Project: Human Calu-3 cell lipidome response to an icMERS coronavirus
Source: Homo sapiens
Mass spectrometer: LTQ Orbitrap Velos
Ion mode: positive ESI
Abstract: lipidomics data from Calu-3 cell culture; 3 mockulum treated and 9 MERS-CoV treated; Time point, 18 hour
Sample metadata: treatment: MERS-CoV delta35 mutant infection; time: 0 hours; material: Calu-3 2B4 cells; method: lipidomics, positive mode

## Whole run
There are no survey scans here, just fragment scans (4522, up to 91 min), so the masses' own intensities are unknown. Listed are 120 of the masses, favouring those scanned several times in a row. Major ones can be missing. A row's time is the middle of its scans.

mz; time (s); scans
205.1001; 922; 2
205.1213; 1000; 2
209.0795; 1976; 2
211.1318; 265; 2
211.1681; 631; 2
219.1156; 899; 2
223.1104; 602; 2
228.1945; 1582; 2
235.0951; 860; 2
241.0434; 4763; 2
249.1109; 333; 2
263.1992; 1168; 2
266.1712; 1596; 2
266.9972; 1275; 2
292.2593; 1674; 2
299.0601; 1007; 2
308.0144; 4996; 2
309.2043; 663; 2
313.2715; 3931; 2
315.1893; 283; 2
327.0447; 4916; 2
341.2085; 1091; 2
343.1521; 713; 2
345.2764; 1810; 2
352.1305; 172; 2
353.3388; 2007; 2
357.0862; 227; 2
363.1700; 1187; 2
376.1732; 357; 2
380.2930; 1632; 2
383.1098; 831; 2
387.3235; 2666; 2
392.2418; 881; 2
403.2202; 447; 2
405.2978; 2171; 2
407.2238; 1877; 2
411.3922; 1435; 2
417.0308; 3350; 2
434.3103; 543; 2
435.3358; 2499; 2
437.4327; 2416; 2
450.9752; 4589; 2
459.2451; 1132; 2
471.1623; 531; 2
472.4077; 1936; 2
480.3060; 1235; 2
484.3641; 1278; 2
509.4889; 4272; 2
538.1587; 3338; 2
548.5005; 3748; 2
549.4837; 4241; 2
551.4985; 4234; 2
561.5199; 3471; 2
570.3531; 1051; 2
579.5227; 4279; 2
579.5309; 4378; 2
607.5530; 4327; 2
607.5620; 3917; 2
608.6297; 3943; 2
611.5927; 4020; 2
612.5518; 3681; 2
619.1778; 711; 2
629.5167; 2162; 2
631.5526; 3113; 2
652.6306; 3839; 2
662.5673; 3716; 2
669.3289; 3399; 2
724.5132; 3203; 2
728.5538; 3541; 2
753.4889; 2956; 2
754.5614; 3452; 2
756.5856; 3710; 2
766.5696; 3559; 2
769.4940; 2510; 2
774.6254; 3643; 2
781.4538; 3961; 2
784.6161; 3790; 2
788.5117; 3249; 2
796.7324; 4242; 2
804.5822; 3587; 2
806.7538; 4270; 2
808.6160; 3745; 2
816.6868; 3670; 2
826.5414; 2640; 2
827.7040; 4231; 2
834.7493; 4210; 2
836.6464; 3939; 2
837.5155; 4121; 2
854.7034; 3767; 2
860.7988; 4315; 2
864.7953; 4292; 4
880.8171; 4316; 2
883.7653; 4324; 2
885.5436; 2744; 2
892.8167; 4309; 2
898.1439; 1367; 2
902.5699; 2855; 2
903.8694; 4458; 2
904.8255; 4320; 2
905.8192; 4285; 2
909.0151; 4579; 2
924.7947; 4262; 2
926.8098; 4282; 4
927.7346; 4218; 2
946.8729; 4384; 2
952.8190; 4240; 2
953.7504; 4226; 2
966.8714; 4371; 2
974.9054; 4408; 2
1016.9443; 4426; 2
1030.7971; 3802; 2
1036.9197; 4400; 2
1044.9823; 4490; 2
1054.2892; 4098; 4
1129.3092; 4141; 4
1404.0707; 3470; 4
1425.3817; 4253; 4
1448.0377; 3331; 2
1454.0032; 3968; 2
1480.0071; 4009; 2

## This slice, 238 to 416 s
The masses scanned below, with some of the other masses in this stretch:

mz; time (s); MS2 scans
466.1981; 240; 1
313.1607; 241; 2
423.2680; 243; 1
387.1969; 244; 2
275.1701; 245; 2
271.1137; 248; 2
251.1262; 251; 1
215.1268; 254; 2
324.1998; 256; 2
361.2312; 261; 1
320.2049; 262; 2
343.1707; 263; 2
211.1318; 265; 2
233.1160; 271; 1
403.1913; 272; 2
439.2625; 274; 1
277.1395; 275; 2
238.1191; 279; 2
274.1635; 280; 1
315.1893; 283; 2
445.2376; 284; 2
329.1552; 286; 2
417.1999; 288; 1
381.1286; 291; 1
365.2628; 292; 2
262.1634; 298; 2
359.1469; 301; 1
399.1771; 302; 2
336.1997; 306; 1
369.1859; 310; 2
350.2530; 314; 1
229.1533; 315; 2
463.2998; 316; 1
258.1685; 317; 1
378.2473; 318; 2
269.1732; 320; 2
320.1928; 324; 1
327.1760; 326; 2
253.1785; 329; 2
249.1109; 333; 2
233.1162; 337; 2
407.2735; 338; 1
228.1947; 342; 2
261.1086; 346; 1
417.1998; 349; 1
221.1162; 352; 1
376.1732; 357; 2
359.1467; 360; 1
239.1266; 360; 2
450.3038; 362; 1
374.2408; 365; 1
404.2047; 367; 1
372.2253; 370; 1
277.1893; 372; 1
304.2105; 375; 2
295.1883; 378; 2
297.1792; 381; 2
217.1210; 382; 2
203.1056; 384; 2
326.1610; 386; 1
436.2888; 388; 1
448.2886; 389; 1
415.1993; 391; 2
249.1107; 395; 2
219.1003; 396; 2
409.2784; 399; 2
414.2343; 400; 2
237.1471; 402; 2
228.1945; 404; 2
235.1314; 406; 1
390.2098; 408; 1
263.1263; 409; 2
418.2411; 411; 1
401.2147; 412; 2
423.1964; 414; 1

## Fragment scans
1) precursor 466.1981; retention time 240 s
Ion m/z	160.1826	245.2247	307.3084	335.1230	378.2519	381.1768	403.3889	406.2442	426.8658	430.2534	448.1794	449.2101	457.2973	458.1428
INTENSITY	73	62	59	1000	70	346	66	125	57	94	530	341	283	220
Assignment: Best ion formula, uncertain: C22H32N3O6S+. A better scan would help confirm this.

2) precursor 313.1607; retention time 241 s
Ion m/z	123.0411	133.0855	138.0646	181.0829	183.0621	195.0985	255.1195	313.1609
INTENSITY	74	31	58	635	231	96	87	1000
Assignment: Ion C14H26NaO6+, likely [M+Na]+ of C14H26O6; structure open.
Peak formulas, by exact mass:
- 313.1609 C14H26NaO6+ (precursor)
- 255.1195 C11H20NaO5+
- 195.0985 C9H16NaO3+
- 183.0621 C7H12NaO4+
- 181.0829 C8H14NaO3+
- 133.0855 C6H13O3+
- 123.0411 C5H8NaO2+

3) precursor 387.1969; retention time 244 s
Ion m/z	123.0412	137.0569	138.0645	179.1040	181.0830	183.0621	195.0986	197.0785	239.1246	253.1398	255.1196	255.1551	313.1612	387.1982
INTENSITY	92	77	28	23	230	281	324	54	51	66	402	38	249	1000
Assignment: Ion C17H32NaO8+, likely [M+Na]+ of C17H32O8; structure open.
Peak formulas, by exact mass:
- 387.1982 C17H32NaO8+ (precursor)
- 313.1612 C14H26NaO6+
- 255.1551 C12H24NaO4+
- 255.1196 C11H20NaO5+
- 253.1398 C12H22NaO4+
- 239.1246 C11H20NaO4+
- 197.0785 C8H14NaO4+
- 195.0986 C9H16NaO3+
- 183.0621 C7H12NaO4+
- 181.0830 C8H14NaO3+
- 179.1040 C9H16NaO2+
- 137.0569 C6H10NaO2+
- 123.0412 C5H8NaO2+

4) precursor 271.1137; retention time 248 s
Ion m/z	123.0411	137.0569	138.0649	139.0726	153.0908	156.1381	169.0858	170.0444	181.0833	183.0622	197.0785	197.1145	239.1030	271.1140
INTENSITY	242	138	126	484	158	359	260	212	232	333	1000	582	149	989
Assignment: Best ion formula, uncertain: C11H20NaO6+. This spectrum alone may not be enough to confirm it.
Peak formulas, by exact mass:
- 271.1140 C11H20NaO6+ (precursor)
- 197.1145 C9H18NaO3+
- 197.0785 C8H14NaO4+
- 183.0622 C7H12NaO4+
- 181.0833 C8H14NaO3+
- 169.0858 C9H13O3+
- 153.0908 C9H13O2+
- 139.0726 C6H12NaO2+
- 137.0569 C6H10NaO2+
- 123.0411 C5H8NaO2+

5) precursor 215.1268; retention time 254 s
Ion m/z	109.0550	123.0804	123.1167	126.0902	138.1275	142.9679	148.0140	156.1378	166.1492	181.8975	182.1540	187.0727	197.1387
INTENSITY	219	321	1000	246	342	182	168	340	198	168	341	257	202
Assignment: Low-mass fragments fit 138.1275 C9H16N+, 123.1167 C9H15+, 123.0804 C8H11O+.

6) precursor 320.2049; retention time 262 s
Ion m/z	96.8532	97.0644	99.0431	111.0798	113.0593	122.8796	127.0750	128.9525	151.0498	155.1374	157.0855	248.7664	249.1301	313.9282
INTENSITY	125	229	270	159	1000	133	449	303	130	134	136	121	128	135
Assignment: Best ion formula, uncertain: C15H30NO6+.
Peak formulas, by exact mass:
- 157.0855 C8H13O3+
- 127.0750 C7H11O2+
- 113.0593 C6H9O2+
- 111.0798 C7H11O+
- 99.0431 C5H7O2+
- 97.0644 C6H9O+

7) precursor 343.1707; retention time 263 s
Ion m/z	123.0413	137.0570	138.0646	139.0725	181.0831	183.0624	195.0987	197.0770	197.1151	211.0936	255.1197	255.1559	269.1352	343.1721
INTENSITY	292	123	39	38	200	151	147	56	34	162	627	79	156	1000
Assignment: Ranked ion formulas (unconfirmed): C15H28NaO7+ 0.14.

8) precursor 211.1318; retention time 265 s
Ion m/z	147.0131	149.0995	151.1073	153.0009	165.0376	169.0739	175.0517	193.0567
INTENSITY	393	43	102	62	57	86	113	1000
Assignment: Composition C12H19O3+; not identified further. A better scan would help confirm this. Some main peaks are unassigned, so the spectrum may be mixed.

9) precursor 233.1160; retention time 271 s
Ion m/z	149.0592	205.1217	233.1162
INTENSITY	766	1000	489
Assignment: Composition C14H17O3+; not identified further. Class: Organooxygen compounds.
Peak formulas, by exact mass:
- 233.1162 C14H17O3+ (precursor)
- 205.1217 C13H17O2+
- 149.0592 C9H9O2+

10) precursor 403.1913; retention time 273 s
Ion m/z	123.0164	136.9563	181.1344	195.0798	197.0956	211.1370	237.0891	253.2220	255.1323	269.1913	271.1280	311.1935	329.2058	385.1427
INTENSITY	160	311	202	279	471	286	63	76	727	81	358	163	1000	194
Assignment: Best ion formula, uncertain: C17H32NaO9+. A better scan would help confirm this. Some main peaks are unassigned, so the spectrum may be mixed.

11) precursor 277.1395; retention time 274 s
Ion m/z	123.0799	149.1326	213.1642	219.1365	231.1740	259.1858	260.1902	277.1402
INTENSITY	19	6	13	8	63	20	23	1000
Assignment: Best ion formula, uncertain: C14H22NaO4+. A better scan would help confirm this.

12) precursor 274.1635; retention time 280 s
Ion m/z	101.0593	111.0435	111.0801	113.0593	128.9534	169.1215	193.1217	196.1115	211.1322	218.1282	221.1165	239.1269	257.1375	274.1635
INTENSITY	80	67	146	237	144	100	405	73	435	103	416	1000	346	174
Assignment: Composition C13H24NO5+; not identified further.
Peak formulas, by exact mass:
- 274.1635 C13H24NO5+ (precursor)
- 257.1375 C13H21O5+
- 239.1269 C13H19O4+
- 221.1165 C13H17O3+
- 211.1322 C12H19O3+
- 193.1217 C12H17O2+
- 169.1215 C10H17O2+
- 113.0593 C6H9O2+
- 111.0801 C7H11O+
- 111.0435 C6H7O2+
- 101.0593 C5H9O2+

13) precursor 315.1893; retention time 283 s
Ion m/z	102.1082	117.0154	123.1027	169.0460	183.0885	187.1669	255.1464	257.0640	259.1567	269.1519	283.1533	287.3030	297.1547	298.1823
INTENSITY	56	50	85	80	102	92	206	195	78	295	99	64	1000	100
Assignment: Composition C15H27N2O5+; not identified further. Another ion of the same compound would help confirm this.

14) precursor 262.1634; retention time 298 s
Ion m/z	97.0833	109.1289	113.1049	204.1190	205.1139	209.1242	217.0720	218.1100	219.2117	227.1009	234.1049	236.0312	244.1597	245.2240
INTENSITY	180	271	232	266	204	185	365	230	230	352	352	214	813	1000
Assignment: No annotation.

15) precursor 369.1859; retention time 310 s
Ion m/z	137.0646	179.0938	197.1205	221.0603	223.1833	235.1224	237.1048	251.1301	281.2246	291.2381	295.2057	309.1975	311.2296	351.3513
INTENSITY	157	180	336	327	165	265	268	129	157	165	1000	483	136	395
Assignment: Best ion formula, uncertain: C17H30NaO7+. A better scan would help confirm this. Some main peaks are unassigned, so the spectrum may be mixed.

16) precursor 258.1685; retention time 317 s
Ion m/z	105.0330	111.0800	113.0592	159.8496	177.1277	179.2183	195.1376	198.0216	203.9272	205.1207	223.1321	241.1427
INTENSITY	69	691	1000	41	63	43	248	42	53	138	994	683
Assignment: Composition C13H24NO4+; not identified further. Class: Lactones.
Peak formulas, by exact mass:
- 241.1427 C13H21O4+
- 223.1321 C13H19O3+
- 205.1207 C13H17O2+
- 195.1376 C12H19O2+
- 177.1277 C12H17O+
- 113.0592 C6H9O2+
- 111.0800 C7H11O+
- 105.0330 C7H5O+

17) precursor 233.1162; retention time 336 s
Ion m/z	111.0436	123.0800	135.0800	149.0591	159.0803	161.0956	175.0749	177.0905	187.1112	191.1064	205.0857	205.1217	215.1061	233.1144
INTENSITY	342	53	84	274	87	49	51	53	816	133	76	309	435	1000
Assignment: Ion C14H17O3+, likely [M+H]+ of C14H16O3; structure open.
Peak formulas, by exact mass:
- 233.1144 C14H17O3+ (precursor)
- 215.1061 C14H15O2+
- 205.1217 C13H17O2+
- 205.0857 C12H13O3+
- 191.1064 C12H15O2+
- 187.1112 C13H15O+
- 177.0905 C11H13O2+
- 175.0749 C11H11O2+
- 161.0956 C11H13O+
- 159.0803 C11H11O+
- 149.0591 C9H9O2+
- 135.0800 C9H11O+
- 123.0800 C8H11O+
- 111.0436 C6H7O2+

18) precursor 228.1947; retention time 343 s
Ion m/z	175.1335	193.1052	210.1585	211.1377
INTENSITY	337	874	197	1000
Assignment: Best ion formula, uncertain: C13H26NO2+. A better scan would help confirm this. Some main peaks are unassigned, so the spectrum may be mixed.

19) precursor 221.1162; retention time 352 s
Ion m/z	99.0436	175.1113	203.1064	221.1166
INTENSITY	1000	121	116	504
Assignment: Ion C13H17O3+, likely [M+H]+ of C13H16O3; structure open.
Possible structures for C13H16O3 [M+H]+ (probability):
- 5-(4-ethoxyphenyl)-5-methyloxolan-2-one, CCOc1ccc(C2(C)CCC(=O)O2)cc1, p=10%
- 1-(4-ethoxyphenyl)pentane-1,4-dione, CCOc1ccc(C(=O)CCC(C)=O)cc1, p=4%
- not listed, p=86%
Peak formulas, by exact mass:
- 221.1166 C13H17O3+ (precursor)
- 203.1064 C13H15O2+
- 175.1113 C12H15O+
- 99.0436 C5H7O2+

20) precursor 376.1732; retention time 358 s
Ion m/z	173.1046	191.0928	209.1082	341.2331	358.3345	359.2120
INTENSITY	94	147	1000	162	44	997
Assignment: Composition C20H26NO6+; not identified further. A better scan would help confirm this. Some main peaks are unassigned, so the spectrum may be mixed.

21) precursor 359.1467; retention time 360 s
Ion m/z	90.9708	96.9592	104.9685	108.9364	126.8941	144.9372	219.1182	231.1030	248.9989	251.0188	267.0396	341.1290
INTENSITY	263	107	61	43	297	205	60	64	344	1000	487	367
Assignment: Best ion formula, uncertain: C20H23O6+. A better scan would help confirm this. Some main peaks are unassigned, so the spectrum may be mixed.

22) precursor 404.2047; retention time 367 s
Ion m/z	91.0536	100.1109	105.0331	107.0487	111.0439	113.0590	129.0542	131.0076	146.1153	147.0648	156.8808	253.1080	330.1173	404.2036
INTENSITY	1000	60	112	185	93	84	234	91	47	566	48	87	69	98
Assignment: Composition C22H30NO6+; not identified further.
Peak formulas, by exact mass:
- 404.2036 C22H30NO6+ (precursor)
- 147.0648 C6H11O4+
- 129.0542 C6H9O3+
- 113.0590 C6H9O2+
- 111.0439 C6H7O2+
- 107.0487 C7H7O+
- 105.0331 C7H5O+
- 91.0536 C7H7+

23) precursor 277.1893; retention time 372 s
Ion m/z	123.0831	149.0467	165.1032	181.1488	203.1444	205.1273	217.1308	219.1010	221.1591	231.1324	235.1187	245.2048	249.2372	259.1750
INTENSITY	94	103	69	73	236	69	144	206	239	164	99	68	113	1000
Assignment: Best ion formula, uncertain: C16H25N2O2+.

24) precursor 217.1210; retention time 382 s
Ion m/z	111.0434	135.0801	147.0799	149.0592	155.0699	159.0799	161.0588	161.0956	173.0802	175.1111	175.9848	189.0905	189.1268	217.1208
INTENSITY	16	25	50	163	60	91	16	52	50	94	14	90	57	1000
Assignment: Composition C14H17O2+; not identified further.
Peak formulas, by exact mass:
- 217.1208 C14H17O2+ (precursor)
- 189.1268 C13H17O+
- 189.0905 C12H13O2+
- 175.1111 C12H15O+
- 161.0956 C11H13O+
- 161.0588 C10H9O2+
- 159.0799 C11H11O+
- 149.0592 C9H9O2+
- 147.0799 C10H11O+
- 135.0801 C9H11O+
- 111.0434 C6H7O2+

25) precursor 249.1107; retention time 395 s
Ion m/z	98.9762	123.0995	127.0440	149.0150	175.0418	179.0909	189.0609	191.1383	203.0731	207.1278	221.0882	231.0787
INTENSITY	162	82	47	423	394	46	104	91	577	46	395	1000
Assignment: Best ion formula, uncertain: C14H17O4+. Some main peaks are unassigned, so the spectrum may be mixed.

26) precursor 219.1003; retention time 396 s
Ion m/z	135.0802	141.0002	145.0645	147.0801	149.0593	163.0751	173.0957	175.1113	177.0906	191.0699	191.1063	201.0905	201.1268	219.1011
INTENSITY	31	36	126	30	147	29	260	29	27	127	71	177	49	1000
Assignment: Composition C13H15O3+; not identified further.
Peak formulas, by exact mass:
- 219.1011 C13H15O3+ (precursor)
- 201.0905 C13H13O2+
- 191.1063 C12H15O2+
- 191.0699 C11H11O3+
- 177.0906 C11H13O2+
- 175.1113 C12H15O+
- 173.0957 C12H13O+
- 163.0751 C10H11O2+
- 149.0593 C9H9O2+
- 147.0801 C10H11O+
- 145.0645 C10H9O+
- 135.0802 C9H11O+

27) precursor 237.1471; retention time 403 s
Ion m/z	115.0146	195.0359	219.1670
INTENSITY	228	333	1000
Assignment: Composition C14H21O3+; not identified further. A better scan would help confirm this. Some main peaks are unassigned, so the spectrum may be mixed.

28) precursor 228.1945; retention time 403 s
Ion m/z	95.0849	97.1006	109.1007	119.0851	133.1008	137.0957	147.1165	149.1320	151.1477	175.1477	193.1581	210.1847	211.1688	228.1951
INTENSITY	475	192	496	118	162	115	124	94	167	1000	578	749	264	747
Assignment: Composition C13H26NO2+; not identified further. Class: Fatty Acyls.
Peak formulas, by exact mass:
- 228.1951 C13H26NO2+ (precursor)
- 211.1688 C13H23O2+
- 210.1847 C13H24NO+
- 193.1581 C13H21O+
- 175.1477 C13H19+
- 151.1477 C11H19+
- 149.1320 C11H17+
- 147.1165 C11H15+
- 133.1008 C10H13+
- 119.0851 C9H11+
- 109.1007 C8H13+
- 97.1006 C7H13+
- 95.0849 C7H11+

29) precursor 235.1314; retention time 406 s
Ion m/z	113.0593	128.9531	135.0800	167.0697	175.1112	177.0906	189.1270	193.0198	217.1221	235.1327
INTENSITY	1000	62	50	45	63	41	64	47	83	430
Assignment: Composition C14H19O3+; not identified further.
Peak formulas, by exact mass:
- 235.1327 C14H19O3+ (precursor)
- 217.1221 C14H17O2+
- 189.1270 C13H17O+
- 177.0906 C11H13O2+
- 175.1112 C12H15O+
- 167.0697 C9H11O3+
- 135.0800 C9H11O+
- 113.0593 C6H9O2+

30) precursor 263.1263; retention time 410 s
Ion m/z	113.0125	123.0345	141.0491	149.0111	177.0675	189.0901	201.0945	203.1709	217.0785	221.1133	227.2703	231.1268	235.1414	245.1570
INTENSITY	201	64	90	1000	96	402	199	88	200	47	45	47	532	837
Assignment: Composition C15H19O4+; not identified further. A better scan would help confirm this. Some main peaks are unassigned, so the spectrum may be mixed.

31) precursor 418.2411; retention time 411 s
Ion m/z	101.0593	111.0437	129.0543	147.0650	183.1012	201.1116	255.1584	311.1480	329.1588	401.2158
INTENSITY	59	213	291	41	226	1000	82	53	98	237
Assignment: Formula C20H32O8, ion [M+NH4]+. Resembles (AA-BD)2 cylic (O=C1CCCCC(=O)OCCCCOC(=O)CCCCC(=O)OCCCCO1) but not peak for peak; possibly an isomer.
Peak formulas, by exact mass:
- 401.2158 C20H33O8+
- 255.1584 C14H23O4+
- 201.1116 C10H17O4+
- 183.1012 C10H15O3+
- 147.0650 C6H11O4+
- 129.0543 C6H9O3+
- 111.0437 C6H7O2+
- 101.0593 C5H9O2+

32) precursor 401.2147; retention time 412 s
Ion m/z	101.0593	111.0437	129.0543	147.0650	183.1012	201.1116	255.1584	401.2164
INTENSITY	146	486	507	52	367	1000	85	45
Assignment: Comes out with scan 31, and the two masses fit one molecule, C20H32O8, as [M+NH4]+ there and [M+H]+ here. So this ion is probably C20H33O8+.
Peak formulas, by exact mass:
- 401.2164 C20H33O8+ (precursor)
- 255.1584 C14H23O4+
- 201.1116 C10H17O4+
- 183.1012 C10H15O3+
- 147.0650 C6H11O4+
- 129.0543 C6H9O3+
- 111.0437 C6H7O2+
- 101.0593 C5H9O2+

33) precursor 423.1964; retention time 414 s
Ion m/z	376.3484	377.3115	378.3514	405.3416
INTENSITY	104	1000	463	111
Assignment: Elutes with scan 31, and the two masses fit one molecule, C20H32O8, as [M+NH4]+ there and [M+Na]+ here. The ion is then C20H32NaO8+.

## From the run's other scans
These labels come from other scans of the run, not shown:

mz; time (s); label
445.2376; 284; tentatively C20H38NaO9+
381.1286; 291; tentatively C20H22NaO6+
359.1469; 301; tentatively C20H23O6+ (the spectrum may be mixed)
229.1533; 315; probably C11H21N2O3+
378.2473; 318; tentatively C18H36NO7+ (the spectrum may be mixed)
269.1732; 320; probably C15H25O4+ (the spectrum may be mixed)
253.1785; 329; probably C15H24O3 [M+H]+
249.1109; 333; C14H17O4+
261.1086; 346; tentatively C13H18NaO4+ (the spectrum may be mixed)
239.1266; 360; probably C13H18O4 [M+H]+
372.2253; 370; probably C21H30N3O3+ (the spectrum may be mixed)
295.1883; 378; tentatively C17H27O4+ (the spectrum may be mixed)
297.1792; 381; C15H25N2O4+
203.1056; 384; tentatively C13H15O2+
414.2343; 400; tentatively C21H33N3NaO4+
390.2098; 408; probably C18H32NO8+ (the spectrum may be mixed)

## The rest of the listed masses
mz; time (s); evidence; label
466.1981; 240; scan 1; tentatively C22H32N3O6S+
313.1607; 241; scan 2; probably C14H26O6 [M+Na]+
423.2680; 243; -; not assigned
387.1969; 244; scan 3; probably C17H32O8 [M+Na]+
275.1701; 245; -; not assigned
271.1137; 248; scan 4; tentatively C11H20NaO6+
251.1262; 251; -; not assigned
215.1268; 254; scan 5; not assigned
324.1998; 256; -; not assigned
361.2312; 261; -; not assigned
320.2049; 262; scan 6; tentatively C15H30NO6+
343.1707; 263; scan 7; not assigned
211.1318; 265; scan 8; probably C12H19O3+ (the spectrum may be mixed)
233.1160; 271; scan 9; C14H17O3+
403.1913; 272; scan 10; tentatively C17H32NaO9+ (the spectrum may be mixed)
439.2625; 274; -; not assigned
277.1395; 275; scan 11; tentatively C14H22NaO4+
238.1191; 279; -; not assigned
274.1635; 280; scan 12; C13H24NO5+
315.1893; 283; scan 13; probably C15H27N2O5+
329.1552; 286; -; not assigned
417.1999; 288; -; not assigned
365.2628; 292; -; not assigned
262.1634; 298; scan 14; not assigned
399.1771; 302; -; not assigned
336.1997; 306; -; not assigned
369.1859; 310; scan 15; tentatively C17H30NaO7+ (the spectrum may be mixed)
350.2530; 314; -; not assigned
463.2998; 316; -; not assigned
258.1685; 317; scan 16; C13H24NO4+
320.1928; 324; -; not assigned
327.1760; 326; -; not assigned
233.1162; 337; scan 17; probably C14H16O3 [M+H]+
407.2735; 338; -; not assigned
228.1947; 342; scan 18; tentatively C13H26NO2+ (the spectrum may be mixed)
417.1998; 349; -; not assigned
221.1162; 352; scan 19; probably C13H16O3 [M+H]+
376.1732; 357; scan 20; probably C20H26NO6+ (the spectrum may be mixed)
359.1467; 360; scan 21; tentatively C20H23O6+ (the spectrum may be mixed)
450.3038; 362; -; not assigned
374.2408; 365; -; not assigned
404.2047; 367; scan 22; C22H30NO6+
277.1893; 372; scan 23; tentatively C16H25N2O2+
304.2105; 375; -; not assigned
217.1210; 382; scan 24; C14H17O2+
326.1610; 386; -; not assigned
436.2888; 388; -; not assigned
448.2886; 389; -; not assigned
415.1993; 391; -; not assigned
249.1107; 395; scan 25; tentatively C14H17O4+ (the spectrum may be mixed)
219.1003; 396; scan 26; C13H15O3+
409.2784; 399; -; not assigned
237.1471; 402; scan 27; probably C14H21O3+ (the spectrum may be mixed)
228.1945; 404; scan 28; C13H26NO2+
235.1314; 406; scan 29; C14H19O3+
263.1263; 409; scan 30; probably C15H19O4+ (the spectrum may be mixed)
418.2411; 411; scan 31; tentatively (AA-BD)2 cylic or an isomer, C20H32O8 [M+NH4]+, usually a lab contaminant
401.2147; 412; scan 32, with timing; probably [M+H]+ of the molecule that gives 418.2411 (tentatively (AA-BD)2 cylic or an isomer), usually a lab contaminant
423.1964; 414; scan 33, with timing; probably [M+Na]+ of the molecule that gives 418.2411 (tentatively (AA-BD)2 cylic or an isomer), usually a lab contaminant

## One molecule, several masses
- At 411 s, 3 masses probably come from one molecule, tentatively (AA-BD)2 cylic or an isomer (C20H32O8), usually a lab contaminant: 418.2411 [M+NH4]+, 401.2147 [M+H]+ and 423.1964 [M+Na]+.